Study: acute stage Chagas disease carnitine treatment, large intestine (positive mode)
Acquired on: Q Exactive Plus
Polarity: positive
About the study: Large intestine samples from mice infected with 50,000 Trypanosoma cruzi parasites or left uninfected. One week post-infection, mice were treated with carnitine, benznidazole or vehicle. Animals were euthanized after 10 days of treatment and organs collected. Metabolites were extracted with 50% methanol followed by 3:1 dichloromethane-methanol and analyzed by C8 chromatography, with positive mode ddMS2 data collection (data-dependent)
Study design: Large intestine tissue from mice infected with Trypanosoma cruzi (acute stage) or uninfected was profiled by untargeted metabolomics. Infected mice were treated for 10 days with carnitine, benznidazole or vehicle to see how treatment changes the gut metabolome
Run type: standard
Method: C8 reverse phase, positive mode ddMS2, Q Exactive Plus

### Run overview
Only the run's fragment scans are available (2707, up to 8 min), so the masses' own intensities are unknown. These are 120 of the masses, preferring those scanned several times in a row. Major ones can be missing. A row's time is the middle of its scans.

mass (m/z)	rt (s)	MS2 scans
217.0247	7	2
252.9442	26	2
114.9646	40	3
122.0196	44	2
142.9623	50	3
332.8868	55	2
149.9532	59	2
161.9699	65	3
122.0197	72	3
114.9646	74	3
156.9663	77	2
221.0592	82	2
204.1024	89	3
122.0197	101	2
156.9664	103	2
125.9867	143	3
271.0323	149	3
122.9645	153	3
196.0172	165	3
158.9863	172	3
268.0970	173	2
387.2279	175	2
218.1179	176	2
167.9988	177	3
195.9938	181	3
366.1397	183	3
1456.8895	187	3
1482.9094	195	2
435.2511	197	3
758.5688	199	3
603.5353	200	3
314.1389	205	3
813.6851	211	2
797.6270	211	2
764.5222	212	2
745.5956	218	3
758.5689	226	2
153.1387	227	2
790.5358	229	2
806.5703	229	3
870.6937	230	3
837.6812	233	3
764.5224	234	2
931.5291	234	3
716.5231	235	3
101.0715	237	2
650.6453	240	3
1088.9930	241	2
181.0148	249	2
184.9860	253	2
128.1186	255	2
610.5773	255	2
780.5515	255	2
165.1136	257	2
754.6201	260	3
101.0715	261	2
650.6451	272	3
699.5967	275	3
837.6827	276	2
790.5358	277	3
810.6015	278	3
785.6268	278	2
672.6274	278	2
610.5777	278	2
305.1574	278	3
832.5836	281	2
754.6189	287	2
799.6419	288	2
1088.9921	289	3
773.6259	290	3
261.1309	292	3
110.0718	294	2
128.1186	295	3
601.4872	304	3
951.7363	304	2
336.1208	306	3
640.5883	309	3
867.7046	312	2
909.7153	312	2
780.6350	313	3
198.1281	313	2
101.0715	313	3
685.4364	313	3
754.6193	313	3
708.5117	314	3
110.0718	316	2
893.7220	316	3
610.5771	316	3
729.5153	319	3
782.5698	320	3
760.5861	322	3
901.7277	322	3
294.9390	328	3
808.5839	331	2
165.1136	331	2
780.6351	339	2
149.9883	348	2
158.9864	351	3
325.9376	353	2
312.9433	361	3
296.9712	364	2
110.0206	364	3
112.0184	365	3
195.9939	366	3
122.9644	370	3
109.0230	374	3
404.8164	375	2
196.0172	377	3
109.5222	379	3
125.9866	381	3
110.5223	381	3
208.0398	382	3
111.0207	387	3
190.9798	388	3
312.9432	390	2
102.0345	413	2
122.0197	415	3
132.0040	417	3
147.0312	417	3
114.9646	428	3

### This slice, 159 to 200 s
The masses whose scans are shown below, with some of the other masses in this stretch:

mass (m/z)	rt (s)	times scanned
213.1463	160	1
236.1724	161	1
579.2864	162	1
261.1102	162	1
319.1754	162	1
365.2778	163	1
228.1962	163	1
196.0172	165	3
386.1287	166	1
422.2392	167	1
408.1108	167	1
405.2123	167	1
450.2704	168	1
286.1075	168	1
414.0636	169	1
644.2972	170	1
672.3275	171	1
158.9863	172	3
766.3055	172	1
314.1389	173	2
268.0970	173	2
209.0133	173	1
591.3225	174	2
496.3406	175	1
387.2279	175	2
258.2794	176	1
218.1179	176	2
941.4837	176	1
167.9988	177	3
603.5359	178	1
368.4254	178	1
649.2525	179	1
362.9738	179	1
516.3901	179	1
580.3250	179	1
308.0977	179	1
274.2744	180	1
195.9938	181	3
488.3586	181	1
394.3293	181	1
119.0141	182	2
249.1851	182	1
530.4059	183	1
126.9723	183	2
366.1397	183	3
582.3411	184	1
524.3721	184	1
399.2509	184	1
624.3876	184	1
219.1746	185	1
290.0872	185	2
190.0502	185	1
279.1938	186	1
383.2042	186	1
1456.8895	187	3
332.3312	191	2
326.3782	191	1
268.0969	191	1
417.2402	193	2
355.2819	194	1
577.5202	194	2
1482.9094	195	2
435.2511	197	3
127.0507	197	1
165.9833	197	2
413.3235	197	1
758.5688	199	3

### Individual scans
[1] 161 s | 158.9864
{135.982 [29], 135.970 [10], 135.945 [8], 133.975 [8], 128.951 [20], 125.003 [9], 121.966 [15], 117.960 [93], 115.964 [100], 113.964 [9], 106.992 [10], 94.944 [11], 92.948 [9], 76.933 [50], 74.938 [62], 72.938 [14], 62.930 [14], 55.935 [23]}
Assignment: Reads as inorganic or metal-containing ion. Confidence 0.80.

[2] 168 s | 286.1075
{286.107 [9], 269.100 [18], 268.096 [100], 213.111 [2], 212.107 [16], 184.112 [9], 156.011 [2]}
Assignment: Tentatively Coumarin 343, O=C(O)c1cc2cc3c4c(c2oc1=O)CCCN4CCC3 or a related isomer (C16H15NO4, [M+H]+). Confidence 0.53. Class: Coumarins and derivatives.
Assigned peaks:
- 184.112 C13H14N+
- 212.107 C14H14NO+
- 268.096 C16H14NO3+
- 286.107 C16H16NO4+ precursor
Ranked candidates for C16H15NO4 [M+H]+:
- Coumarin 343, O=C(O)c1cc2cc3c4c(c2oc1=O)CCCN4CCC3, p=50%
- something else, p=50%

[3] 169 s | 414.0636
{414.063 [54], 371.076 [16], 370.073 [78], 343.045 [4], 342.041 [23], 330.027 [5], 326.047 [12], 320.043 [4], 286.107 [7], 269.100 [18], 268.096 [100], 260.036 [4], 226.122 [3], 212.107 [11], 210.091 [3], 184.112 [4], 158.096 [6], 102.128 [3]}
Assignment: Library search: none. No formula scored well. Neutral losses: CO2 to 370.073. Low-mass fragments fit 158.096 C11H12N+.

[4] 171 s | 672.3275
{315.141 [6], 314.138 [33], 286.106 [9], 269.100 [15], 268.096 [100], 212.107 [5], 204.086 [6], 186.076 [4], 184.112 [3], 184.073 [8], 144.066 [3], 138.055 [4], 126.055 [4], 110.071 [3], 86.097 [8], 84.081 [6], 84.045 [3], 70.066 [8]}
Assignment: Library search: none. No formula scored well. Low-mass fragments fit 86.097 C5H12N+, 84.081 C5H10N+, 70.066 C4H8N+.

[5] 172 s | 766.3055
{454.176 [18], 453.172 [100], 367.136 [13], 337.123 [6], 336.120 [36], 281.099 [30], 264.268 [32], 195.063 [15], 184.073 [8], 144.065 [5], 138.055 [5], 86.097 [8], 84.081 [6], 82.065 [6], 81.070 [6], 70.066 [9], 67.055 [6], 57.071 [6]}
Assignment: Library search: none. No formula scored well. Low-mass fragments fit 144.065 C6H10NO3+, 138.055 C7H8NO2+, 86.097 C5H12N+, 84.081 C5H10N+, 82.065 C5H8N+, 81.070 C6H9+, 70.066 C4H8N+, 67.055 C5H7+, 57.071 C4H9+.

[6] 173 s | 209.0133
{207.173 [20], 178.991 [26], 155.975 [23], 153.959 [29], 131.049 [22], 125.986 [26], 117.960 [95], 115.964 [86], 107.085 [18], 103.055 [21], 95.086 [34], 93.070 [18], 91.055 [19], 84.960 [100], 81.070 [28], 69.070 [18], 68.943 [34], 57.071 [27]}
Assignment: Ion formula probably C8H11Cl2O2+.

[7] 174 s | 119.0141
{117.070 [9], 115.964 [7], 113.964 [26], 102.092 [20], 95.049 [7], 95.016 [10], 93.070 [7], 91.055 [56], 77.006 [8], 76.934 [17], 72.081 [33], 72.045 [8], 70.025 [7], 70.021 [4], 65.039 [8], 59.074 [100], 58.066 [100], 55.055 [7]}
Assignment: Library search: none. No formula scored well. Low-mass fragments fit 72.045 C3H6NO+.

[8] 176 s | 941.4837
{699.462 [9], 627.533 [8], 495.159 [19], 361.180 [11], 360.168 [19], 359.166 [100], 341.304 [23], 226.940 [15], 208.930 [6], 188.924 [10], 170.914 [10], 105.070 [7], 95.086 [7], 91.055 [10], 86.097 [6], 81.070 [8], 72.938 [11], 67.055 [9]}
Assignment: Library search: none. No formula scored well. Low-mass fragments fit 105.070 C8H9+, 95.086 C7H11+, 91.055 C7H7+, 86.097 C5H12N+, 81.070 C6H9+, 67.055 C5H7+.

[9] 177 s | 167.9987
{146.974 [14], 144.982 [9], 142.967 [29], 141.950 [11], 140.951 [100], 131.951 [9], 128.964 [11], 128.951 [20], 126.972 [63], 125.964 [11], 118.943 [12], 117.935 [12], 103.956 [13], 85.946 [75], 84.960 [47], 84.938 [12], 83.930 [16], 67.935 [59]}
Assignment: Reads as inorganic or metal-containing ion. Confidence 0.80.

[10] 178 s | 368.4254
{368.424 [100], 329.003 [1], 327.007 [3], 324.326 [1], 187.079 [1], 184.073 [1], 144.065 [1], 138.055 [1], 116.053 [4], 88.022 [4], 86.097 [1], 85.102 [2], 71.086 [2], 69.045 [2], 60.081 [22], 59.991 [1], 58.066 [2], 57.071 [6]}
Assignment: Ion C25H54N+, likely [M]+ of C25H54N; structure open. Confidence 0.91. Class: Organonitrogen compounds.
Assigned peaks:
- 57.071 C4H9+
- 58.066 C3H8N+
- 60.081 C3H10N+
- 71.086 C5H11+
- 85.102 C6H13+
- 86.097 C5H12N+
- 368.424 C25H54N+ precursor
Ranked candidates for C25H54N [M]+:
- docosyl(trimethyl)azanium, CCCCCCCCCCCCCCCCCCCCCC[N+](C)(C)C, p=51%
- something else, p=49%

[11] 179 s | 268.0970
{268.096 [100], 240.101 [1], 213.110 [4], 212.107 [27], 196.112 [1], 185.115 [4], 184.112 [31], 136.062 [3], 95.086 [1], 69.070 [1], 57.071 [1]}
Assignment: Elutes with scan 2, and together they fit one molecule, C16H15NO4, as [M+H]+ there and [M+H-H2O]+ here. That would make the ion C16H14NO3+.
Assigned peaks:
- 184.112 C13H14N+
- 212.107 C14H14NO+
- 268.096 C16H14NO3+ precursor

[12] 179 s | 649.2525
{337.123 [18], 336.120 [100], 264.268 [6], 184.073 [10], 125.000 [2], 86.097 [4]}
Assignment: Ion formula C36H38N2NaO8+; adduct and structure open. Confidence 0.91.
Assigned peaks:
- 86.097 C5H12N+
- 336.120 C17H20O7+•

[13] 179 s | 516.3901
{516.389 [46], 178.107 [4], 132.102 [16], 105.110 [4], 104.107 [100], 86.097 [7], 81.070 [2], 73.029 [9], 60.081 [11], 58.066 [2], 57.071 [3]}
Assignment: Tentatively LDGCC 18:1, CCCCCCCCC=CCCCCCCCC(=O)OCC(O)COC(OCC[N+](C)(C)C)C(=O)[O-] or a related isomer (C28H53NO7, [M+H]+). Confidence 0.61.
Assigned peaks:
- 60.081 C3H10N+
- 73.029 C3H5O2+
- 86.097 C5H12N+
- 104.107 C5H14NO+
- 132.102 C6H14NO2+
- 516.389 C28H54NO7+ precursor

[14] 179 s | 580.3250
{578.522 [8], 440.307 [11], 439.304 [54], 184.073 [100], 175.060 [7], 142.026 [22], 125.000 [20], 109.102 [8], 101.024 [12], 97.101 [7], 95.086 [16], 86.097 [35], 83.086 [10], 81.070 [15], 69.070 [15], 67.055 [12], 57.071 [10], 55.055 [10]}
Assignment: Ion formula C27H51NO10P+; adduct and structure open. Confidence 0.99. Class: Glycerophospholipids.
Assigned peaks:
- 55.055 C4H7+
- 57.071 C4H9+
- 67.055 C5H7+
- 69.070 C5H9+
- 81.070 C6H9+
- 83.086 C6H11+
- 86.097 C5H12N+
- 95.086 C7H11+
- 97.101 C7H13+
- 101.024 C4H5O3+
- 109.102 C8H13+
- 125.000 C2H6O4P+
- 142.026 C2H9NO4P+
- 175.060 C7H11O5+
- 184.073 C5H15NO4P+

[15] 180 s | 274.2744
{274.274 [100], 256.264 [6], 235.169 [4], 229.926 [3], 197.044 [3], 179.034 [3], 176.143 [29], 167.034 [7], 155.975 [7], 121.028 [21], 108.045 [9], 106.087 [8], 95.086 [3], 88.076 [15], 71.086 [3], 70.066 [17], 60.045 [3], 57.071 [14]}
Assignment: Ion formula C16H36NO2+; adduct and structure open.

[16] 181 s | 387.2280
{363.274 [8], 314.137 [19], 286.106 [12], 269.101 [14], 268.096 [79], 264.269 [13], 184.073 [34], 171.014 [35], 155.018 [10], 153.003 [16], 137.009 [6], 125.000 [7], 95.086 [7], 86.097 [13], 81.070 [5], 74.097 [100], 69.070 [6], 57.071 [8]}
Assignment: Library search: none. No formula scored well. Low-mass fragments fit 95.086 C7H11+, 86.097 C5H12N+, 81.070 C6H9+, 74.097 C4H12N+, 69.070 C5H9+, 57.071 C4H9+.

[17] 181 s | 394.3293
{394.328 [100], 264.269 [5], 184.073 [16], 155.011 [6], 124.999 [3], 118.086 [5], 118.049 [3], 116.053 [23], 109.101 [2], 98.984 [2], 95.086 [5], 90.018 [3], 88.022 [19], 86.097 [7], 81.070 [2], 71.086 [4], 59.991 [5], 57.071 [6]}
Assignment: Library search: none. No formula scored well. Low-mass fragments fit 118.086 C5H12NO2+, 109.101 C8H13+, 95.086 C7H11+, 86.097 C5H12N+, 81.070 C6H9+, 71.086 C5H11+.

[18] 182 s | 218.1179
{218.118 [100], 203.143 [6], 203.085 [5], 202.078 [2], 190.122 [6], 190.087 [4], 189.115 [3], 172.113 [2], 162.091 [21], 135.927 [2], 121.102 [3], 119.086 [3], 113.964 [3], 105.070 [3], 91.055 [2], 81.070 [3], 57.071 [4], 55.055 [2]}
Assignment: Ion C13H16NO2+, likely [M+H]+ of C13H15NO2; structure open. This scan alone may not settle the call. Confidence 0.92.
Assigned peaks:
- 55.055 C4H7+
- 57.071 C4H9+
- 81.070 C6H9+
- 91.055 C7H7+
- 105.070 C8H9+
- 119.086 C9H11+
- 121.102 C9H13+
- 162.091 C10H12NO+
- 172.113 C12H14N+
- 189.115 C12H15NO+•
- 190.087 C11H12NO2+
- 190.122 C12H16NO+
- 218.118 C13H16NO2+ precursor
Ranked candidates for C13H15NO2 [M+H]+:
- O=Cc1cc2c3c(c1O)CCCN3CCC2, p=37%
- O=CC1CCN2CCCc3c(O)ccc1c32, p=4%
- something else, p=59%

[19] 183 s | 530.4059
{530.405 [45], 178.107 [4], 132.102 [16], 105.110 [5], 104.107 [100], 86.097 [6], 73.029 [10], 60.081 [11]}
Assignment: Ion formula C29H56NO7+; adduct and structure open. Confidence 0.99.
Assigned peaks:
- 60.081 C3H10N+
- 73.029 C3H5O2+
- 86.097 C5H12N+
- 104.107 C5H14NO+
- 132.102 C6H14NO2+
- 178.107 C7H16NO4+
- 530.405 C29H56NO7+ precursor
Ranked candidates for C29H55NO7 [M+H]+:
- CCCCCCCCCC=CCCCCCCCC(=O)OCC(O)COC(OCC[N+](C)(C)C)C(=O)[O-], p=25%
- something else, p=75%

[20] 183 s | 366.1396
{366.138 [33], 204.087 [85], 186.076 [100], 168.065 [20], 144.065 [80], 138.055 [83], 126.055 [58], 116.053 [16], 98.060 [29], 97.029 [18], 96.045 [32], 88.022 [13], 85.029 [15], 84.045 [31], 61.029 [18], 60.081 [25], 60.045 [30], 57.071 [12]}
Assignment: Ion formula C14H24NO10+; adduct and structure open. Confidence 1.00. Class: Organooxygen compounds.
Assigned peaks:
- 57.071 C4H9+
- 60.045 C2H6NO+
- 60.081 C3H10N+
- 61.029 C2H5O2+
- 84.045 C4H6NO+
- 85.029 C4H5O2+
- 96.045 C5H6NO+
- 97.029 C5H5O2+
- 98.060 C5H8NO+
- 126.055 C6H8NO2+
- 138.055 C7H8NO2+
- 144.065 C6H10NO3+
- 168.065 C8H10NO3+
- 186.076 C8H12NO4+
- 204.087 C8H14NO5+
- 366.138 C14H24NO10+ precursor

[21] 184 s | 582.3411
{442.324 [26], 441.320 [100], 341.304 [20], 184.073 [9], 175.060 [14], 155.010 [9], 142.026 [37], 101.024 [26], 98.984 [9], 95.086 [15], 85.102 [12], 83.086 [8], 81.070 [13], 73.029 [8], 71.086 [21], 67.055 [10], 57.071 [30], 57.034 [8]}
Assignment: Ion formula C27H53NO10P+; adduct and structure open. Confidence 0.99. Class: Glycerophospholipids.
Assigned peaks:
- 57.034 C3H5O+
- 57.071 C4H9+
- 67.055 C5H7+
- 71.086 C5H11+
- 73.029 C3H5O2+
- 81.070 C6H9+
- 83.086 C6H11+
- 85.102 C6H13+
- 95.086 C7H11+
- 98.984 H4O4P+
- 101.024 C4H5O3+
- 142.026 C2H9NO4P+
- 155.010 C3H8O5P+
- 175.060 C7H11O5+
- 184.073 C5H15NO4P+
- 341.304 C21H41O3+
- 441.320 C25H45O6+

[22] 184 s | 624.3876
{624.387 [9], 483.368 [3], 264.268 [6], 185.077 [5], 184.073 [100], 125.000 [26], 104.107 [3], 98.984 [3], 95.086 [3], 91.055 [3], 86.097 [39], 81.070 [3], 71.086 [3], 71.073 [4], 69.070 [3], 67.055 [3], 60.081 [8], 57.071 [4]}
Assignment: Tentatively the lipid PC 22:1;O2 (C30H58NO10P, [M+H]+). Confidence 0.86.
Assigned peaks:
- 57.071 C4H9+
- 60.081 C3H10N+
- 86.097 C5H12N+
- 125.000 C2H6O4P+
- 184.073 C5H15NO4P+
- 624.387 C30H59NO10P+ precursor

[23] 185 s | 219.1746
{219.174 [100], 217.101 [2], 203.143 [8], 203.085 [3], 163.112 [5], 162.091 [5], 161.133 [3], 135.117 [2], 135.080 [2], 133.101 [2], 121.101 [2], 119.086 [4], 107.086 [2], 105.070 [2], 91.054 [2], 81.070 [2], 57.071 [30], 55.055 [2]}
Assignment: Ion formula C15H23O+; adduct and structure open. May be an in-source fragment. Confidence 1.00.
Assigned peaks:
- 55.055 C4H7+
- 57.071 C4H9+
- 81.070 C6H9+
- 91.054 C7H7+
- 105.070 C8H9+
- 107.086 C8H11+
- 119.086 C9H11+
- 121.101 C9H13+
- 133.101 C10H13+
- 135.080 C9H11O+
- 135.117 C10H15+
- 161.133 C12H17+
- 163.112 C11H15O+
- 203.143 C14H19O+
- 219.174 C15H23O+ precursor

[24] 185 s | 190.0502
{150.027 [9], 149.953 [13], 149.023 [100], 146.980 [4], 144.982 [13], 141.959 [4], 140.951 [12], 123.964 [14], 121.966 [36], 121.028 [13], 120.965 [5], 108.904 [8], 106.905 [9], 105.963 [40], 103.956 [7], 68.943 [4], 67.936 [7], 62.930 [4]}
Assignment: Ion formula probably C10H8NO3+. This ion alone may not settle the call. Some main peaks are unassigned, so the spectrum may be mixed.

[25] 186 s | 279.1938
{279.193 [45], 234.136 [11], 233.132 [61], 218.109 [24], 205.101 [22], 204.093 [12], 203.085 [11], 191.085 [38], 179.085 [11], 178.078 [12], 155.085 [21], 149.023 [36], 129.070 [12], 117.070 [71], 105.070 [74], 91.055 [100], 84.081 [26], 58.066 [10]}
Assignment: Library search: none. No formula scored well. Low-mass fragments fit 117.070 C9H9+, 105.070 C8H9+, 84.081 C5H10N+, 58.066 C3H8N+. Commonly read as 84.081 (lysine or pipecolate immonium), though other structures fit.

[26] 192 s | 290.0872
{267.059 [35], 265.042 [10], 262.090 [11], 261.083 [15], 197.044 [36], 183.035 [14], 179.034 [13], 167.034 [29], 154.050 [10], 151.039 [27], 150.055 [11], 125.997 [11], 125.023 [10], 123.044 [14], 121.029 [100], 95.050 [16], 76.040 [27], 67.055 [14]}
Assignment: Ion C11H16NO8+, likely [M+H]+ of C11H15NO8; structure open. Confidence 0.84.
Assigned peaks:
- 67.055 C5H7+
- 76.040 C2H6NO2+
- 95.050 C6H7O+
- 121.029 C7H5O2+
- 123.044 C7H7O2+
- 125.023 C6H5O3+
- 150.055 C8H8NO2+
- 151.039 C8H7O3+
- 154.050 C7H8NO3+
- 167.034 C8H7O4+
- 179.034 C9H7O4+
- 197.044 C9H9O5+

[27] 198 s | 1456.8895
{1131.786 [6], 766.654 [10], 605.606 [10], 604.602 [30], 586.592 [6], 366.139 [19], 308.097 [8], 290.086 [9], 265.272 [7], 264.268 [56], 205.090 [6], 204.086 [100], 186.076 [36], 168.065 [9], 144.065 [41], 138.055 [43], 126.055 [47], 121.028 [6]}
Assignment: Tentatively CCCCCCCCCCCCCC=CC(O)C(COC1OC(CO)C(OC2OC(CO)C(OC3OC(CO)C(O)C(O)C3NC(C)=O)C(OC3(C(=O)O)CC(O)C(NC(=O)CO)C(C(O)C(O)CO)O3)C2O)C(O)C1O)NC(=O)CCCCCCCCCCCCCCCCCCCCC or a related isomer (C71H129N3O27, [M+H]+). Confidence 0.52. Class: Sphingolipids.
Assigned peaks:
- 121.028 C7H5O2+
- 126.055 C6H8NO2+
- 138.055 C7H8NO2+
- 144.065 C6H10NO3+
- 168.065 C8H10NO3+
- 186.076 C8H12NO4+
- 204.086 C8H14NO5+
Ranked candidates for C71H129N3O27 [M+H]+:
- CCCCCCCCCCCCCC=CC(O)C(COC1OC(CO)C(OC2OC(CO)C(OC3OC(CO)C(O)C(O)C3NC(C)=O)C(OC3(C(=O)O)CC(O)C(NC(=O)CO)C(C(O)C(O)CO)O3)C2O)C(O)C1O)NC(=O)CCCCCCCCCCCCCCCCCCCCC, p=44%
- something else, p=56%

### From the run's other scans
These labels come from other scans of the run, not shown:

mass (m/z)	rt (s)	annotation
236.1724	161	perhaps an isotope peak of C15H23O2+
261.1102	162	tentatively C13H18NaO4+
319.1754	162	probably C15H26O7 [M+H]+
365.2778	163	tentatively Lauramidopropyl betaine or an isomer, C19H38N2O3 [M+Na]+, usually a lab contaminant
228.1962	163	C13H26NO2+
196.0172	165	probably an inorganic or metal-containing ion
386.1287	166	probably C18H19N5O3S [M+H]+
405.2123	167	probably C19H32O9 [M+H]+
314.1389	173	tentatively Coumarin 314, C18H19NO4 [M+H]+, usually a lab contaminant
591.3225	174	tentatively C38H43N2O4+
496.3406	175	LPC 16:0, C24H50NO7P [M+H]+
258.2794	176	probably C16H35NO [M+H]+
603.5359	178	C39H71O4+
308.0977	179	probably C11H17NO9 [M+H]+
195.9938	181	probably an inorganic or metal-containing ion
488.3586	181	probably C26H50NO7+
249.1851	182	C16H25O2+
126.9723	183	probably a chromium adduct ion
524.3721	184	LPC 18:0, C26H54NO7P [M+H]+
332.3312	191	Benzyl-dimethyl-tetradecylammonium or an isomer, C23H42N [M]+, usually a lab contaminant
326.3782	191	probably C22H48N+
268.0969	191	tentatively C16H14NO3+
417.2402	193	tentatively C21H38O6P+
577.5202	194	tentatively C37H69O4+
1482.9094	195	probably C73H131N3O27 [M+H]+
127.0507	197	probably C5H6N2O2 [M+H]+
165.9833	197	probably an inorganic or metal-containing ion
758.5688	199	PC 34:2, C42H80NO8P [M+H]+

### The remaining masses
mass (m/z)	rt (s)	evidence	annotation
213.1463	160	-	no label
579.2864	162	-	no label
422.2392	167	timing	probably [M+NH4]+ of the molecule that gives 405.2123 (C19H32O9)
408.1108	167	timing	probably [M+Na]+ of the molecule that gives 386.1287 (C18H19N5O3S)
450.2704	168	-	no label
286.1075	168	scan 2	tentatively Coumarin 343 or an isomer, C16H15NO4 [M+H]+, usually a lab contaminant
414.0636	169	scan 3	no label
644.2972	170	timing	probably [2M+NH4]+ of the molecule that gives 314.1389 (tentatively Coumarin 314), usually a lab contaminant
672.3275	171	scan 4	no label
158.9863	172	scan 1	probably an inorganic or metal-containing ion
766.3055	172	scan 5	no label
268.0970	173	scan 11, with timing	probably [M+H-H2O]+ of the molecule that gives 286.1075 (tentatively Coumarin 343 or an isomer), usually a lab contaminant
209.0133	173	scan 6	tentatively C8H11Cl2O2+
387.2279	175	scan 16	no label
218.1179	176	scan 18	probably C13H15NO2 [M+H]+
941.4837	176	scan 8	no label
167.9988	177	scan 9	probably an inorganic or metal-containing ion
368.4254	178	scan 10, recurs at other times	probably C25H54N [M]+ (perhaps background, or a peak's tail)
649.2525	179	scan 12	C36H38N2NaO8+
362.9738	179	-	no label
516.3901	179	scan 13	tentatively LDGCC 18:1 or an isomer, C28H53NO7 [M+H]+
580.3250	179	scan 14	C27H51NO10P+
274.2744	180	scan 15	probably C16H36NO2+
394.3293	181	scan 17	no label
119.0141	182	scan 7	no label
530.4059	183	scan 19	C29H56NO7+
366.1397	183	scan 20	C14H24NO10+
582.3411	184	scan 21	C27H53NO10P+
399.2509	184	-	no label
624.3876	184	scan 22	tentatively PC 22:1;O2, C30H58NO10P [M+H]+
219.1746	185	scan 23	C15H23O+
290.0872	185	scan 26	probably C11H15NO8 [M+H]+
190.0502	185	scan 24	tentatively C10H8NO3+ (the spectrum may be mixed)
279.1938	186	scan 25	no label
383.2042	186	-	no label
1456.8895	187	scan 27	tentatively CCCCCCCCCCCCCC=CC(O)C(COC1OC(CO)C(OC2OC(CO)C(OC3OC(CO)C(O)C(O)C3NC(C)=O)C(OC3(C(=O)O)CC(O)C(NC(=O)CO)C(C(O)C(O)CO)O3)C2O)C(O)C1O)NC(=O)CCCCCCCCCCCCCCCCCCCCC or an isomer, C71H129N3O27 [M+H]+
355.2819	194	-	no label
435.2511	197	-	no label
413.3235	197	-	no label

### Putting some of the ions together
- At 166 s, 2 masses probably come from one molecule, C18H19N5O3S: 386.1287 [M+H]+ and 408.1108 [M+Na]+.
- At 167 s, 2 masses probably come from one molecule, C19H32O9: 405.2123 [M+H]+ and 422.2392 [M+NH4]+.
- At 168 s, 2 masses probably come from one molecule, tentatively Coumarin 343 or an isomer (C16H15NO4), usually a lab contaminant: 286.1075 [M+H]+ and 268.0970 [M+H-H2O]+.
- At 173 s, 2 masses probably come from one molecule, tentatively Coumarin 314 (C18H19NO4), usually a lab contaminant: 314.1389 [M+H]+ and 644.2972 [2M+NH4]+.